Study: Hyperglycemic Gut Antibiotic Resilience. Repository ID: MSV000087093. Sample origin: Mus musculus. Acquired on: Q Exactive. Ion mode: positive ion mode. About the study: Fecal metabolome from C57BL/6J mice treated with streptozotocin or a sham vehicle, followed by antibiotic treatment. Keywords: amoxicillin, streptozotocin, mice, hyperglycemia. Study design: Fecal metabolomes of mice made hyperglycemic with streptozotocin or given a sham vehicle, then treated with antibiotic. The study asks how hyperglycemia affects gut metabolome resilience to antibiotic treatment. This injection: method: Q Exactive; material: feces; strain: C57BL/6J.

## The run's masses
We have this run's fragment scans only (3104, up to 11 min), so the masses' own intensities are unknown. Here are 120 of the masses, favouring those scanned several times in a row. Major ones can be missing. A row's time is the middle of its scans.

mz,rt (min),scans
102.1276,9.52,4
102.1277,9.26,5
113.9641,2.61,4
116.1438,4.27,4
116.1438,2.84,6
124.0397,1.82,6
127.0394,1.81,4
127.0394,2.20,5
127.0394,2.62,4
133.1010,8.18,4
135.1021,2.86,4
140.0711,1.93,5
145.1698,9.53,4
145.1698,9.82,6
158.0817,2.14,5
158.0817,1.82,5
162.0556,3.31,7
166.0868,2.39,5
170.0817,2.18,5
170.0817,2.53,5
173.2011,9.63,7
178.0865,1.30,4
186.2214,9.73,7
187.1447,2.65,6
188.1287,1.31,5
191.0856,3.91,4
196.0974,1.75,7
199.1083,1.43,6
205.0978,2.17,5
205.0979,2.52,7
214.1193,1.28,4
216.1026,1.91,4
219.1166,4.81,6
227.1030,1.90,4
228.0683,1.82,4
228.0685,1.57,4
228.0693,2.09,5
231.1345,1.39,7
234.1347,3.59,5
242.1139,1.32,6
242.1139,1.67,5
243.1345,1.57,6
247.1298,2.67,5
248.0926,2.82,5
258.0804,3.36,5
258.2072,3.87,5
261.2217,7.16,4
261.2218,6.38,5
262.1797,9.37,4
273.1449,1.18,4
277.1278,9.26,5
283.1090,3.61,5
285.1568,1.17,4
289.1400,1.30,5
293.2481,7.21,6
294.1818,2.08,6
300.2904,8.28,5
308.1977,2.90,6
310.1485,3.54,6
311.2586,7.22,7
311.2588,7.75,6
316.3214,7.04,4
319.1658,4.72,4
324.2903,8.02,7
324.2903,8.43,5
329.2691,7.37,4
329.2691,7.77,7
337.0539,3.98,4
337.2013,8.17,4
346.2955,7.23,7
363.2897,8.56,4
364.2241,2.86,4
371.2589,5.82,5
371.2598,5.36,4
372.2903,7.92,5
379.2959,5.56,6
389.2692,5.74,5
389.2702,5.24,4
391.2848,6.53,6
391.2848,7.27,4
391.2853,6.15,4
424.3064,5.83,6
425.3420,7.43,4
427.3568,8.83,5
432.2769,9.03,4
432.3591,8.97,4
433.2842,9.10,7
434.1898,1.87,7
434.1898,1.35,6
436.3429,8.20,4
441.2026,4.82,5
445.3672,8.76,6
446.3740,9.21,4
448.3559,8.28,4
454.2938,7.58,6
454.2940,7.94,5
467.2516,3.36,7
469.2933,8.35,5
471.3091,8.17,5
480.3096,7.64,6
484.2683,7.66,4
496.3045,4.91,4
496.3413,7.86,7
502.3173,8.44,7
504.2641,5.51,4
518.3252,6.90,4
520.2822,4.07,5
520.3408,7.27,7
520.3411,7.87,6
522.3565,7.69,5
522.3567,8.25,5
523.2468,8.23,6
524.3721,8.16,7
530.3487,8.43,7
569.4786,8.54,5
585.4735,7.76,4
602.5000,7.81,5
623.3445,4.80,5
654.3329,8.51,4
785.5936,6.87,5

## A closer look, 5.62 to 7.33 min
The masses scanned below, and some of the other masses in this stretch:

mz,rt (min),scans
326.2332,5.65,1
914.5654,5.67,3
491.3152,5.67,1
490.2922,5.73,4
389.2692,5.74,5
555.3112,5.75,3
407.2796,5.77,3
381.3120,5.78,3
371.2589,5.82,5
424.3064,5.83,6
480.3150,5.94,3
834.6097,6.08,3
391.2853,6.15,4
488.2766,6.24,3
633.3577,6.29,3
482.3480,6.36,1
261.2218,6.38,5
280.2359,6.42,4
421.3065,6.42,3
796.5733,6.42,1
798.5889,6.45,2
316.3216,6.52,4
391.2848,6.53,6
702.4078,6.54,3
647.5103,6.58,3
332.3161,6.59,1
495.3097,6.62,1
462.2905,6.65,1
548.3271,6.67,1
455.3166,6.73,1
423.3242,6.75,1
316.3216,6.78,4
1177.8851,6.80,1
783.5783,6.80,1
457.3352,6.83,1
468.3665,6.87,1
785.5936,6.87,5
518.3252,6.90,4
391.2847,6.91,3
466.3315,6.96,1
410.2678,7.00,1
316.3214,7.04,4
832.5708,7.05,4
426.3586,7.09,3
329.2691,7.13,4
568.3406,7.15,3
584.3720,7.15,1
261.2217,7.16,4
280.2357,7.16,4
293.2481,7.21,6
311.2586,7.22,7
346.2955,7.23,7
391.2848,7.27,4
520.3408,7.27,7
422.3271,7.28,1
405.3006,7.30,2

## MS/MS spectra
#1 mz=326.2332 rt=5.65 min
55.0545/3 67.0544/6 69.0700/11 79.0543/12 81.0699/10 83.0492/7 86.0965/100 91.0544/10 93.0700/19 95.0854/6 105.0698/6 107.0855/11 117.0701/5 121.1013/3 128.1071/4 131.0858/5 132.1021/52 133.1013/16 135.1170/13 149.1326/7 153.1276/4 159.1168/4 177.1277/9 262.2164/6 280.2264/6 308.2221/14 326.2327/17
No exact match. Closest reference: JA-L-Ile, CCC=CCC1C(=O)CCC1CC(=O)NC(C(=O)O)C(C)CC ([M+H]+ 324.2169), shifted by +2.0157 (+H2). Formula C18H31NO4, [M+H]+. The formula is firmer than the structure.
Peaks: m/z 326.2327 C18H32NO4+ (precursor); m/z 308.2221 C18H30NO3+ loss of H2O; m/z 280.2264 C17H30NO2+ loss of CH2O2; m/z 262.2164 C17H28NO+ loss of CH2O2 + H2O; m/z 177.1277 C12H17O+; m/z 153.1276 C10H17O+; m/z 149.1326 C11H17+; m/z 135.1170 C10H15+; m/z 133.1013 C10H13+; m/z 132.1021 C6H14NO2+; m/z 131.0858 C10H11+; m/z 128.1071 C7H14NO+; m/z 121.1013 C9H13+; m/z 107.0855 C8H11+; m/z 105.0698 C8H9+; m/z 95.0854 C7H11+; m/z 93.0700 C7H9+; m/z 91.0544 C7H7+; m/z 86.0965 C5H12N+; m/z 83.0492 C5H7O+; m/z 81.0699 C6H9+; m/z 79.0543 C6H7+; m/z 69.0700 C5H9+; m/z 67.0544 C5H7+; m/z 55.0545 C4H7+

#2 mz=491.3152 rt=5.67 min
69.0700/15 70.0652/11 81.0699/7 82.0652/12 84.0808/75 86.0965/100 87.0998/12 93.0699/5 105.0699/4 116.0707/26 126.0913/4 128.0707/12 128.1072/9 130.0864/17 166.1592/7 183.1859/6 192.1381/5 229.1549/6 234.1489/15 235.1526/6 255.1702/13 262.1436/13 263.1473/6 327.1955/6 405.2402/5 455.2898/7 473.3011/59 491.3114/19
Ion formula C27H43N2O6+; adduct and structure open.
Peaks: m/z 491.3114 C27H43N2O6+ (precursor); m/z 473.3011 C27H41N2O5+ loss of H2O; m/z 455.2898 C27H39N2O4+ loss of 2 H2O; m/z 405.2402 C22H33N2O5+ loss of C5H10O; m/z 327.1955 C21H27O3+; m/z 262.1436 C15H20NO3+; m/z 255.1702 C13H23N2O3+; m/z 234.1489 C14H20NO2+; m/z 229.1549 C11H21N2O3+; m/z 192.1381 C12H18NO+; m/z 183.1859 C11H23N2+; m/z 166.1592 C11H20N+; m/z 130.0864 C6H12NO2+; m/z 128.1072 C7H14NO+; m/z 128.0707 C6H10NO2+; m/z 126.0913 C7H12NO+; m/z 116.0707 C5H10NO2+; m/z 105.0699 C8H9+; m/z 93.0699 C7H9+; m/z 86.0965 C5H12N+; m/z 84.0808 C5H10N+; m/z 82.0652 C5H8N+; m/z 81.0699 C6H9+; m/z 70.0652 C4H8N+; m/z 69.0700 C5H9+

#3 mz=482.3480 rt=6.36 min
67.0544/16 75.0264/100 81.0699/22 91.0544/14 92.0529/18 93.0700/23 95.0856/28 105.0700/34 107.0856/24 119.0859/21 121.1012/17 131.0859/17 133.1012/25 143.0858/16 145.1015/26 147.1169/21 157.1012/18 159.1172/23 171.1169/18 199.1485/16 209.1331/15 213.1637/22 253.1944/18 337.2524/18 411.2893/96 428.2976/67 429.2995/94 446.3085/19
Likely formula C27H44O6 ([M+NH4]+, ion C27H48NO6+). This scan alone may not settle the call.
Peaks: m/z 429.2995 C27H41O4+ loss of 2 H2O + NH3; m/z 411.2893 C27H39O3+; m/z 337.2524 C24H33O+; m/z 253.1944 C19H25+; m/z 213.1637 C16H21+; m/z 209.1331 C16H17+; m/z 199.1485 C15H19+; m/z 171.1169 C13H15+; m/z 159.1172 C12H15+; m/z 157.1012 C12H13+; m/z 147.1169 C11H15+; m/z 145.1015 C11H13+; m/z 143.0858 C11H11+; m/z 133.1012 C10H13+; m/z 131.0859 C10H11+; m/z 121.1012 C9H13+; m/z 119.0859 C9H11+; m/z 107.0856 C8H11+; m/z 105.0700 C8H9+; m/z 95.0856 C7H11+; m/z 93.0700 C7H9+; m/z 91.0544 C7H7+; m/z 81.0699 C6H9+; m/z 67.0544 C5H7+

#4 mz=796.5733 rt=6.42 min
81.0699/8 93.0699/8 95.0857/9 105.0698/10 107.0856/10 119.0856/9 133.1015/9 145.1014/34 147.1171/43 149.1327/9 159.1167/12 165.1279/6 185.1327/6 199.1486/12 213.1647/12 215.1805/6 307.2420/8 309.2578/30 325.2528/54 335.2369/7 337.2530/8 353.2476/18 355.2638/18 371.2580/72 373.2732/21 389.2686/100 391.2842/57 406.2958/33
Ion formula probably C48H78NO8+.
Peaks: m/z 406.2958 C24H40NO4+; m/z 391.2842 C24H39O4+; m/z 389.2686 C24H37O4+; m/z 373.2732 C24H37O3+; m/z 371.2580 C24H35O3+; m/z 355.2638 C24H35O2+; m/z 353.2476 C24H33O2+; m/z 337.2530 C24H33O+; m/z 335.2369 C24H31O+; m/z 325.2528 C23H33O+; m/z 309.2578 C23H33+; m/z 307.2420 C23H31+; m/z 215.1805 C16H23+; m/z 213.1647 C16H21+; m/z 199.1486 C15H19+; m/z 185.1327 C14H17+; m/z 165.1279 C11H17O+; m/z 159.1167 C12H15+; m/z 149.1327 C11H17+; m/z 147.1171 C11H15+; m/z 145.1014 C11H13+; m/z 133.1015 C10H13+; m/z 119.0856 C9H11+; m/z 107.0856 C8H11+; m/z 105.0698 C8H9+; m/z 95.0857 C7H11+; m/z 93.0699 C7H9+; m/z 81.0699 C6H9+

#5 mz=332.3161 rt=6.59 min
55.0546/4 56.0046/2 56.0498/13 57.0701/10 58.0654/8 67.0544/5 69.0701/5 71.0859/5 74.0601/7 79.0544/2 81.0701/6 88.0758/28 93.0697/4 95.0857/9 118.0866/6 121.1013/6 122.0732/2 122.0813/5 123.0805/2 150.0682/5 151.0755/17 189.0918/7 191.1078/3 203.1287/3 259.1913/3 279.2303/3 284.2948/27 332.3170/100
Ion formula C19H42NO3+; adduct and structure open. Likely class: Organonitrogen compounds. This scan alone may not settle the call.
Peaks: m/z 332.3170 C19H42NO3+ (precursor); m/z 284.2948 C18H38NO+ loss of CH4O2; m/z 123.0805 C8H11O+; m/z 122.0813 C4H12NO3+; m/z 121.1013 C9H13+; m/z 118.0866 C5H12NO2+; m/z 95.0857 C7H11+; m/z 93.0697 C7H9+; m/z 88.0758 C4H10NO+; m/z 81.0701 C6H9+; m/z 79.0544 C6H7+; m/z 74.0601 C3H8NO+; m/z 71.0859 C5H11+; m/z 69.0701 C5H9+; m/z 67.0544 C5H7+; m/z 58.0654 C3H8N+; m/z 57.0701 C4H9+; m/z 56.0498 C3H6N+; m/z 55.0546 C4H7+
Chance of each structure for C19H42NO3 [M]+: CCCCCCCCCCCCCCC[N+](O)(CCO)CCO (in silico), p=11%; not listed, p=89%

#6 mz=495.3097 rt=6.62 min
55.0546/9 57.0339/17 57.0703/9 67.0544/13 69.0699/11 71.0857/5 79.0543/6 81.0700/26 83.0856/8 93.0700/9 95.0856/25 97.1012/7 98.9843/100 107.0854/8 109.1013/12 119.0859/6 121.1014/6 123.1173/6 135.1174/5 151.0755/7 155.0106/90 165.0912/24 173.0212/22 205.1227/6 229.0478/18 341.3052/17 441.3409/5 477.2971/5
Likely formula C24H47O8P ([M+H]+, ion C24H48O8P+). Likely class: Glycerophospholipids.
Peaks: m/z 477.2971 C24H46O7P+ loss of H2O; m/z 341.3052 C21H41O3+; m/z 229.0478 C6H14O7P+; m/z 205.1227 C13H17O2+; m/z 173.0212 C3H10O6P+; m/z 165.0912 C10H13O2+; m/z 155.0106 C3H8O5P+; m/z 151.0755 C9H11O2+; m/z 135.1174 C10H15+; m/z 123.1173 C9H15+; m/z 121.1014 C9H13+; m/z 119.0859 C9H11+; m/z 109.1013 C8H13+; m/z 107.0854 C8H11+; m/z 98.9843 H4O4P+; m/z 97.1012 C7H13+; m/z 95.0856 C7H11+; m/z 93.0700 C7H9+; m/z 83.0856 C6H11+; m/z 81.0700 C6H9+; m/z 79.0543 C6H7+; m/z 71.0857 C5H11+; m/z 69.0699 C5H9+; m/z 67.0544 C5H7+; m/z 57.0703 C4H9+; m/z 57.0339 C3H5O+; m/z 55.0546 C4H7+

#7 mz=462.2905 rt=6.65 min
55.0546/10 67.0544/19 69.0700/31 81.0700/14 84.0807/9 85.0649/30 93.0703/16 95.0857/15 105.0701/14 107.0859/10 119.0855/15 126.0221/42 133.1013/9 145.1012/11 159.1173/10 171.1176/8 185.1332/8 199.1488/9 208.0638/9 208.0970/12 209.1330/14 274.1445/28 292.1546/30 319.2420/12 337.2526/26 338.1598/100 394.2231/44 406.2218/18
Small ions: 171.1176 C13H15+, 159.1173 C12H15+, 145.1012 C11H13+, 133.1013 C10H13+, 119.0855 C9H11+, 107.0859 C8H11+, 105.0701 C8H9+, 95.0857 C7H11+, 93.0703 C7H9+, 85.0649 C5H9O+, 84.0807 C5H10N+, 81.0700 C6H9+, 69.0700 C5H9+, 67.0544 C5H7+, 55.0546 C4H7+. No confident formula. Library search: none.

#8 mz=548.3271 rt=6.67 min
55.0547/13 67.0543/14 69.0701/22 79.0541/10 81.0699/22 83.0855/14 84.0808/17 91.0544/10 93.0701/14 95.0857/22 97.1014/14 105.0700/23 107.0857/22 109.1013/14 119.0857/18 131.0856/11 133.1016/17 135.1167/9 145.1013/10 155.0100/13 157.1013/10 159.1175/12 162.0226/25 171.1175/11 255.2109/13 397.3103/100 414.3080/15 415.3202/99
Ion formula probably C27H50NO8S+.
Peaks: m/z 255.2109 C19H27+; m/z 171.1175 C13H15+; m/z 162.0226 C5H8NO3S+; m/z 159.1175 C12H15+; m/z 157.1013 C12H13+; m/z 145.1013 C11H13+; m/z 135.1167 C10H15+; m/z 133.1016 C10H13+; m/z 131.0856 C10H11+; m/z 119.0857 C9H11+; m/z 109.1013 C8H13+; m/z 107.0857 C8H11+; m/z 105.0700 C8H9+; m/z 97.1014 C7H13+; m/z 95.0857 C7H11+; m/z 93.0701 C7H9+; m/z 91.0544 C7H7+; m/z 83.0855 C6H11+; m/z 81.0699 C6H9+; m/z 79.0541 C6H7+; m/z 69.0701 C5H9+; m/z 67.0543 C5H7+; m/z 55.0547 C4H7+

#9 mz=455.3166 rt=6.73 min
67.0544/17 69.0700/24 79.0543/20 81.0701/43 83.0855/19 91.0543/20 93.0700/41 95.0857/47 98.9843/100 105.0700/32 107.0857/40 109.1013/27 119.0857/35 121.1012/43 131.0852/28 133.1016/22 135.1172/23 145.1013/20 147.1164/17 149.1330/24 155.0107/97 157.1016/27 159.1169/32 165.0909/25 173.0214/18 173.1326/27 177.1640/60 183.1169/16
Small ions: 173.1326 C13H17+, 159.1169 C12H15+, 157.1016 C12H13+, 149.1330 C11H17+, 147.1164 C11H15+, 145.1013 C11H13+, 135.1172 C10H15+, 133.1016 C10H13+, 131.0852 C10H11+, 121.1012 C9H13+, 119.0857 C9H11+, 109.1013 C8H13+, 107.0857 C8H11+, 105.0700 C8H9+, 95.0857 C7H11+, 93.0700 C7H9+, 91.0543 C7H7+, 83.0855 C6H11+, 81.0701 C6H9+, 79.0543 C6H7+, 69.0700 C5H9+, 67.0544 C5H7+. No confident formula. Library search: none.

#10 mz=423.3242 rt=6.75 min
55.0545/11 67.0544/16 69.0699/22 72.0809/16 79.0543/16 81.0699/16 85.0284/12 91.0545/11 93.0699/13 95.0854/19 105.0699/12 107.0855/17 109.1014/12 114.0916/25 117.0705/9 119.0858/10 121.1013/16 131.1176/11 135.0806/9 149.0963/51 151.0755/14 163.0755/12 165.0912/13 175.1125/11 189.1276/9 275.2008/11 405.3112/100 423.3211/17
Ion formula probably C24H43N2O4+. This scan alone may not settle the call.
Peaks: m/z 423.3211 C24H43N2O4+ (precursor); m/z 405.3112 C24H41N2O3+ loss of H2O; m/z 275.2008 C18H27O2+; m/z 189.1276 C13H17O+; m/z 175.1125 C12H15O+; m/z 165.0912 C10H13O2+; m/z 163.0755 C10H11O2+; m/z 151.0755 C9H11O2+; m/z 149.0963 C10H13O+; m/z 135.0806 C9H11O+; m/z 131.1176 C6H15N2O+; m/z 121.1013 C9H13+; m/z 119.0858 C9H11+; m/z 117.0705 C9H9+; m/z 114.0916 C6H12NO+; m/z 109.1014 C8H13+; m/z 107.0855 C8H11+; m/z 105.0699 C8H9+; m/z 95.0854 C7H11+; m/z 93.0699 C7H9+; m/z 91.0545 C7H7+; m/z 85.0284 C4H5O2+; m/z 81.0699 C6H9+; m/z 79.0543 C6H7+; m/z 72.0809 C4H10N+; m/z 69.0699 C5H9+; m/z 67.0544 C5H7+; m/z 55.0545 C4H7+

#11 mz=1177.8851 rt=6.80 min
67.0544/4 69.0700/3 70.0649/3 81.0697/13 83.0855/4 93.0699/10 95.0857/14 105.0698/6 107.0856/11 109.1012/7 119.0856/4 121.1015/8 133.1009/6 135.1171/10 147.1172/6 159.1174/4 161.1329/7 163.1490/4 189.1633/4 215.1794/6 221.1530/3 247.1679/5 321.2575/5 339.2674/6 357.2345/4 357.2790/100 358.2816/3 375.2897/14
Small ions: 161.1329 C12H17+, 147.1172 C11H15+, 135.1171 C10H15+, 133.1009 C10H13+, 121.1015 C9H13+, 109.1012 C8H13+, 107.0856 C8H11+, 105.0698 C8H9+, 95.0857 C7H11+, 93.0699 C7H9+, 81.0697 C6H9+. No confident formula. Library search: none.

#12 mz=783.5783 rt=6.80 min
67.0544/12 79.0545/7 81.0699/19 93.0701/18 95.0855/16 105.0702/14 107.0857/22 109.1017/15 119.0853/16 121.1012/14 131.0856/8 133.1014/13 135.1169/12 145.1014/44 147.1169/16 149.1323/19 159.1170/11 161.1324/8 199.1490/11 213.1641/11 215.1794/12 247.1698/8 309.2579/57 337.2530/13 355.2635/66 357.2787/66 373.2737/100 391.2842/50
Small ions: 161.1324 C12H17+, 159.1170 C12H15+, 149.1323 C11H17+, 147.1169 C11H15+, 145.1014 C11H13+, 135.1169 C10H15+, 133.1014 C10H13+, 131.0856 C10H11+, 121.1012 C9H13+, 119.0853 C9H11+, 109.1017 C8H13+, 107.0857 C8H11+, 105.0702 C8H9+, 95.0855 C7H11+, 93.0701 C7H9+, 81.0699 C6H9+, 79.0545 C6H7+, 67.0544 C5H7+. No confident formula. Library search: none.

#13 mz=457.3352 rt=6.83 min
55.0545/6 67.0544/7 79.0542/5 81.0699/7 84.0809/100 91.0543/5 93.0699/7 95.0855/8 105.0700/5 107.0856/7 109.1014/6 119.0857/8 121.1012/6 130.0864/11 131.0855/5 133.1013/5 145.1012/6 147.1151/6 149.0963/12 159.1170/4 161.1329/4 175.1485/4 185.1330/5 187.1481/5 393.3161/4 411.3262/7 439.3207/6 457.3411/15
Small ions: 149.0963 C10H13O+, 145.1012 C11H13+, 133.1013 C10H13+, 131.0855 C10H11+, 130.0864 C6H12NO2+, 121.1012 C9H13+, 119.0857 C9H11+, 109.1014 C8H13+, 107.0856 C8H11+, 95.0855 C7H11+, 93.0699 C7H9+, 91.0543 C7H7+, 84.0809 C5H10N+, 81.0699 C6H9+, 79.0542 C6H7+, 67.0544 C5H7+, 55.0545 C4H7+. No confident formula. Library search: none.

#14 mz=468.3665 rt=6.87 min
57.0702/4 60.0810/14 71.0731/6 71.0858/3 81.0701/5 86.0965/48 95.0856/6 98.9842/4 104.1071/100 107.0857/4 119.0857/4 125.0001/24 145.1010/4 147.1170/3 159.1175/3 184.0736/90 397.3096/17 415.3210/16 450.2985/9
Small ions: 104.1071 C5H14NO+, 95.0856 C7H11+, 86.0965 C5H12N+, 81.0701 C6H9+, 60.0810 C3H10N+. No confident formula. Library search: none.

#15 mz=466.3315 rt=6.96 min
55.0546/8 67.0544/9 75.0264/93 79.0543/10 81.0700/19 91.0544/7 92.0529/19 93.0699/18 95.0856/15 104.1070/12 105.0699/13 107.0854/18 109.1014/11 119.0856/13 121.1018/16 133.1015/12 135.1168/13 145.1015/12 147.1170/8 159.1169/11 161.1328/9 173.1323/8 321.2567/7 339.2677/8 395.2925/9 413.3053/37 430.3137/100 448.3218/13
Ion formula C23H49NO6P+; adduct and structure open. This scan alone may not settle the call.

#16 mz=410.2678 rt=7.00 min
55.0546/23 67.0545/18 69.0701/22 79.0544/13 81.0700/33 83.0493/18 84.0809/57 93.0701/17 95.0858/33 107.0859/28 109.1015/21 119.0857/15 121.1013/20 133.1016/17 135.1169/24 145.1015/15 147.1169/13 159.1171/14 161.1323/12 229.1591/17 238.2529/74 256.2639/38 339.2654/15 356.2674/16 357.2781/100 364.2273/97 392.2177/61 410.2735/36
Small ions: 161.1323 C12H17+, 159.1171 C12H15+, 147.1169 C11H15+, 145.1015 C11H13+, 135.1169 C10H15+, 133.1016 C10H13+, 121.1013 C9H13+, 119.0857 C9H11+, 109.1015 C8H13+, 107.0859 C8H11+, 95.0858 C7H11+, 93.0701 C7H9+, 84.0809 C5H10N+, 83.0493 C5H7O+, 81.0700 C6H9+, 79.0544 C6H7+, 69.0701 C5H9+, 67.0545 C5H7+, 55.0546 C4H7+. No confident formula. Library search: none.

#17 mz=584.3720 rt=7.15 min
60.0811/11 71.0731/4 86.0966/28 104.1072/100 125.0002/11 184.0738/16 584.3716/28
Ion formula probably C31H55NO7P+. Likely class: Glycerophospholipids.
Peaks: m/z 584.3716 C31H55NO7P+ (precursor); m/z 184.0738 C5H15NO4P+; m/z 125.0002 C2H6O4P+; m/z 104.1072 C5H14NO+; m/z 86.0966 C5H12N+; m/z 60.0811 C3H10N+

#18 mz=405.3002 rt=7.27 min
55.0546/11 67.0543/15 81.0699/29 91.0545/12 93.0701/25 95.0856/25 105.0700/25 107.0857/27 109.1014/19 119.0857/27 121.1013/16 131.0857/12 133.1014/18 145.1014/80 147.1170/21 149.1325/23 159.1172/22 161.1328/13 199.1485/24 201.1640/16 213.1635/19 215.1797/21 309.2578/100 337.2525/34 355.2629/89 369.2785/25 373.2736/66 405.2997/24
Level 2: methyl (3alpha)-3-hydroxy-12-oxocholan-24-oate | C25H40O4 | [M+H]+ | C12CCC(C(C)CCC(=O)OC)C1(C)C(=O)CC1C2CCC2CC(O)CCC21C. Class: Lipids and lipid-like molecules > Steroids and steroid derivatives.
Peaks: m/z 405.2997 C25H41O4+ (precursor); m/z 373.2736 C24H37O3+ loss of CH4O; m/z 369.2785 C25H37O2+ loss of 2 H2O; m/z 355.2629 C24H35O2+; m/z 337.2525 C24H33O+; m/z 309.2578 C23H33+; m/z 215.1797 C16H23+; m/z 213.1635 C16H21+; m/z 201.1640 C15H21+; m/z 199.1485 C15H19+; m/z 161.1328 C12H17+; m/z 159.1172 C12H15+; m/z 149.1325 C11H17+; m/z 147.1170 C11H15+; m/z 145.1014 C11H13+; m/z 133.1014 C10H13+; m/z 131.0857 C10H11+; m/z 121.1013 C9H13+; m/z 119.0857 C9H11+; m/z 109.1014 C8H13+; m/z 107.0857 C8H11+; m/z 105.0700 C8H9+; m/z 95.0856 C7H11+; m/z 93.0701 C7H9+; m/z 91.0545 C7H7+; m/z 81.0699 C6H9+

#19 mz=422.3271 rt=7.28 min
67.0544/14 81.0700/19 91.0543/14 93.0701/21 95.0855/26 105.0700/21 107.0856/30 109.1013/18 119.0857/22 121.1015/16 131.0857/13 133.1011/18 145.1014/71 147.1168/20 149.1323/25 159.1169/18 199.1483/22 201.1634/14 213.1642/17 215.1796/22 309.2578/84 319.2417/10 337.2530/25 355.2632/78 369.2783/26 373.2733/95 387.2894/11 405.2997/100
Appears at about the same time as scan 18, and together they fit one molecule, C25H40O4, as [M+H]+ there and [M+NH4]+ here. [M+NH4]+ of C25H40O4; probably methyl (3alpha)-3-hydroxy-12-oxocholan-24-oate, COC(=O)CCC(C)C1CCC2C3CCC4CC(O)CCC4(C)C3CC(=O)C12C or a near isomer.
Peaks: m/z 405.2997 C25H41O4+ loss of NH3; m/z 387.2894 C25H39O3+ loss of H2O + NH3; m/z 373.2733 C24H37O3+; m/z 369.2783 C25H37O2+ loss of 2 H2O + NH3; m/z 355.2632 C24H35O2+; m/z 337.2530 C24H33O+; m/z 319.2417 C24H31+; m/z 309.2578 C23H33+; m/z 215.1796 C16H23+; m/z 213.1642 C16H21+; m/z 201.1634 C15H21+; m/z 199.1483 C15H19+; m/z 159.1169 C12H15+; m/z 149.1323 C11H17+; m/z 147.1168 C11H15+; m/z 145.1014 C11H13+; m/z 133.1011 C10H13+; m/z 131.0857 C10H11+; m/z 121.1015 C9H13+; m/z 119.0857 C9H11+; m/z 109.1013 C8H13+; m/z 107.0856 C8H11+; m/z 105.0700 C8H9+; m/z 95.0855 C7H11+; m/z 93.0701 C7H9+; m/z 91.0543 C7H7+; m/z 81.0700 C6H9+; m/z 67.0544 C5H7+
Chance of each structure for C25H40O4 [M+NH4]+: methyl (3alpha)-3-hydroxy-12-oxocholan-24-oate, COC(=O)CCC(C)C1CCC2C3CCC4CC(O)CCC4(C)C3CC(=O)C12C, p=35%; COC1CCC2(C)C(CCC3C2CC(=O)C2(C)C(C(C)CCC(=O)O)CCC32)C1, p=9%; COC(=O)CCC(C)C1CCC2C3CCC4CCCCC4(C)C3C(O)C(=O)C12C, p=3%; not listed, p=53%

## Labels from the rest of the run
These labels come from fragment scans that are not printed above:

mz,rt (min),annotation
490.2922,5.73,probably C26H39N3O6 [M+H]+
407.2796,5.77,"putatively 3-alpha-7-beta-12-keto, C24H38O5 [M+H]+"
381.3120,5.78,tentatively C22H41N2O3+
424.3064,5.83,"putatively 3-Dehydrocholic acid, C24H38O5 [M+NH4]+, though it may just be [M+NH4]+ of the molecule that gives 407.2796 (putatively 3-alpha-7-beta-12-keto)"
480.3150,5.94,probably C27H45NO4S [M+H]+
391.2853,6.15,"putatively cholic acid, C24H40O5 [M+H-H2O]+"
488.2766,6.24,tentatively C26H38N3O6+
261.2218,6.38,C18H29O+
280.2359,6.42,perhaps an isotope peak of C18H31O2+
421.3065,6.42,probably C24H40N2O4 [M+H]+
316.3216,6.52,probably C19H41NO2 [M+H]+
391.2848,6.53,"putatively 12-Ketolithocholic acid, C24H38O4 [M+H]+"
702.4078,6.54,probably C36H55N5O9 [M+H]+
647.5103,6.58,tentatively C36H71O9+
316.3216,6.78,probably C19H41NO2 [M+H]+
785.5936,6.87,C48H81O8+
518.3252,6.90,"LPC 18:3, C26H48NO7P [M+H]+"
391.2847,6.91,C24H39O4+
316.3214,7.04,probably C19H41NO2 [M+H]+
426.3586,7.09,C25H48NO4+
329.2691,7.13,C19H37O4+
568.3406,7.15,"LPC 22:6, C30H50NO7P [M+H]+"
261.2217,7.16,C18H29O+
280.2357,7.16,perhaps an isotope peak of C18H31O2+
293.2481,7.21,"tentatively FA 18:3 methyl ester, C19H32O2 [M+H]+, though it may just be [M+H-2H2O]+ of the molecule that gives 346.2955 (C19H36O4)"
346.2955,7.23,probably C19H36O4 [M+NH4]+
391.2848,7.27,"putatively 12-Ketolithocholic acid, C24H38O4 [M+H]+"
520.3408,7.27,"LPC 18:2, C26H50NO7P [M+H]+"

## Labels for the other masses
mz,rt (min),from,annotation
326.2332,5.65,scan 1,probably C18H31NO4 [M+H]+
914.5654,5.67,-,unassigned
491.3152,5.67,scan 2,C27H43N2O6+
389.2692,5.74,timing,probably [M+H-H2O]+ of the molecule that gives 407.2796 (putatively 3-alpha-7-beta-12-keto)
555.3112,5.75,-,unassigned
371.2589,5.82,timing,probably [M+H-2H2O]+ of the molecule that gives 407.2796 (putatively 3-alpha-7-beta-12-keto)
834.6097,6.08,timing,probably [2M+NH4]+ of the molecule that gives 391.2853 (putatively cholic acid)
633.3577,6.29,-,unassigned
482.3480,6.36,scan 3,probably C27H44O6 [M+NH4]+
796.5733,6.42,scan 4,tentatively C48H78NO8+
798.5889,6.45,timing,probably [2M+NH4]+ of the molecule that gives 391.2848 (putatively 12-Ketolithocholic acid)
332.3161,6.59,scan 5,probably C19H42NO3+
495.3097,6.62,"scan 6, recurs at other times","probably C24H47O8P [M+H]+ (perhaps background, or a peak's tail)"
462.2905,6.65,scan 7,unassigned
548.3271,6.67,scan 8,tentatively C27H50NO8S+
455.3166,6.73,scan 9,unassigned
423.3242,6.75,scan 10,tentatively C24H43N2O4+
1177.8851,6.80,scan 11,unassigned
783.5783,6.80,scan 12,unassigned
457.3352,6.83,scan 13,unassigned
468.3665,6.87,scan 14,unassigned
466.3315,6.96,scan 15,probably C23H49NO6P+
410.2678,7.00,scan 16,unassigned
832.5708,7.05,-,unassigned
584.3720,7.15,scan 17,tentatively C31H55NO7P+
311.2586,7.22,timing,probably [M+H-H2O]+ of the molecule that gives 346.2955 (C19H36O4)
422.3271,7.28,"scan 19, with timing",probably [M+NH4]+ of the molecule that gives 405.3006 (C25H40O4)
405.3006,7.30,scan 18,"putatively methyl (3alpha)-3-hydroxy-12-oxocholan-24-oate, C25H40O4 [M+H]+"

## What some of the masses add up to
- At 5.77 min, 3 masses probably come from one molecule, putatively 3-alpha-7-beta-12-keto (C24H38O5): 407.2796 [M+H]+, 389.2692 [M+H-H2O]+ and 371.2589 [M+H-2H2O]+.
- At 6.15 min, 2 masses probably come from one molecule, putatively cholic acid (C24H40O5): 391.2853 [M+H-H2O]+ and 834.6097 [2M+NH4]+.
- At 6.53 min, 2 masses probably come from one molecule, putatively 12-Ketolithocholic acid (C24H38O4): 391.2848 [M+H]+ and 798.5889 [2M+NH4]+.
- At 7.23 min, 2 masses probably come from one molecule, C19H36O4: 346.2955 [M+NH4]+ and 311.2586 [M+H-H2O]+.
- At 7.30 min, 2 masses probably come from one molecule, putatively methyl (3alpha)-3-hydroxy-12-oxocholan-24-oate (C25H40O4): 405.3006 [M+H]+ and 422.3271 [M+NH4]+.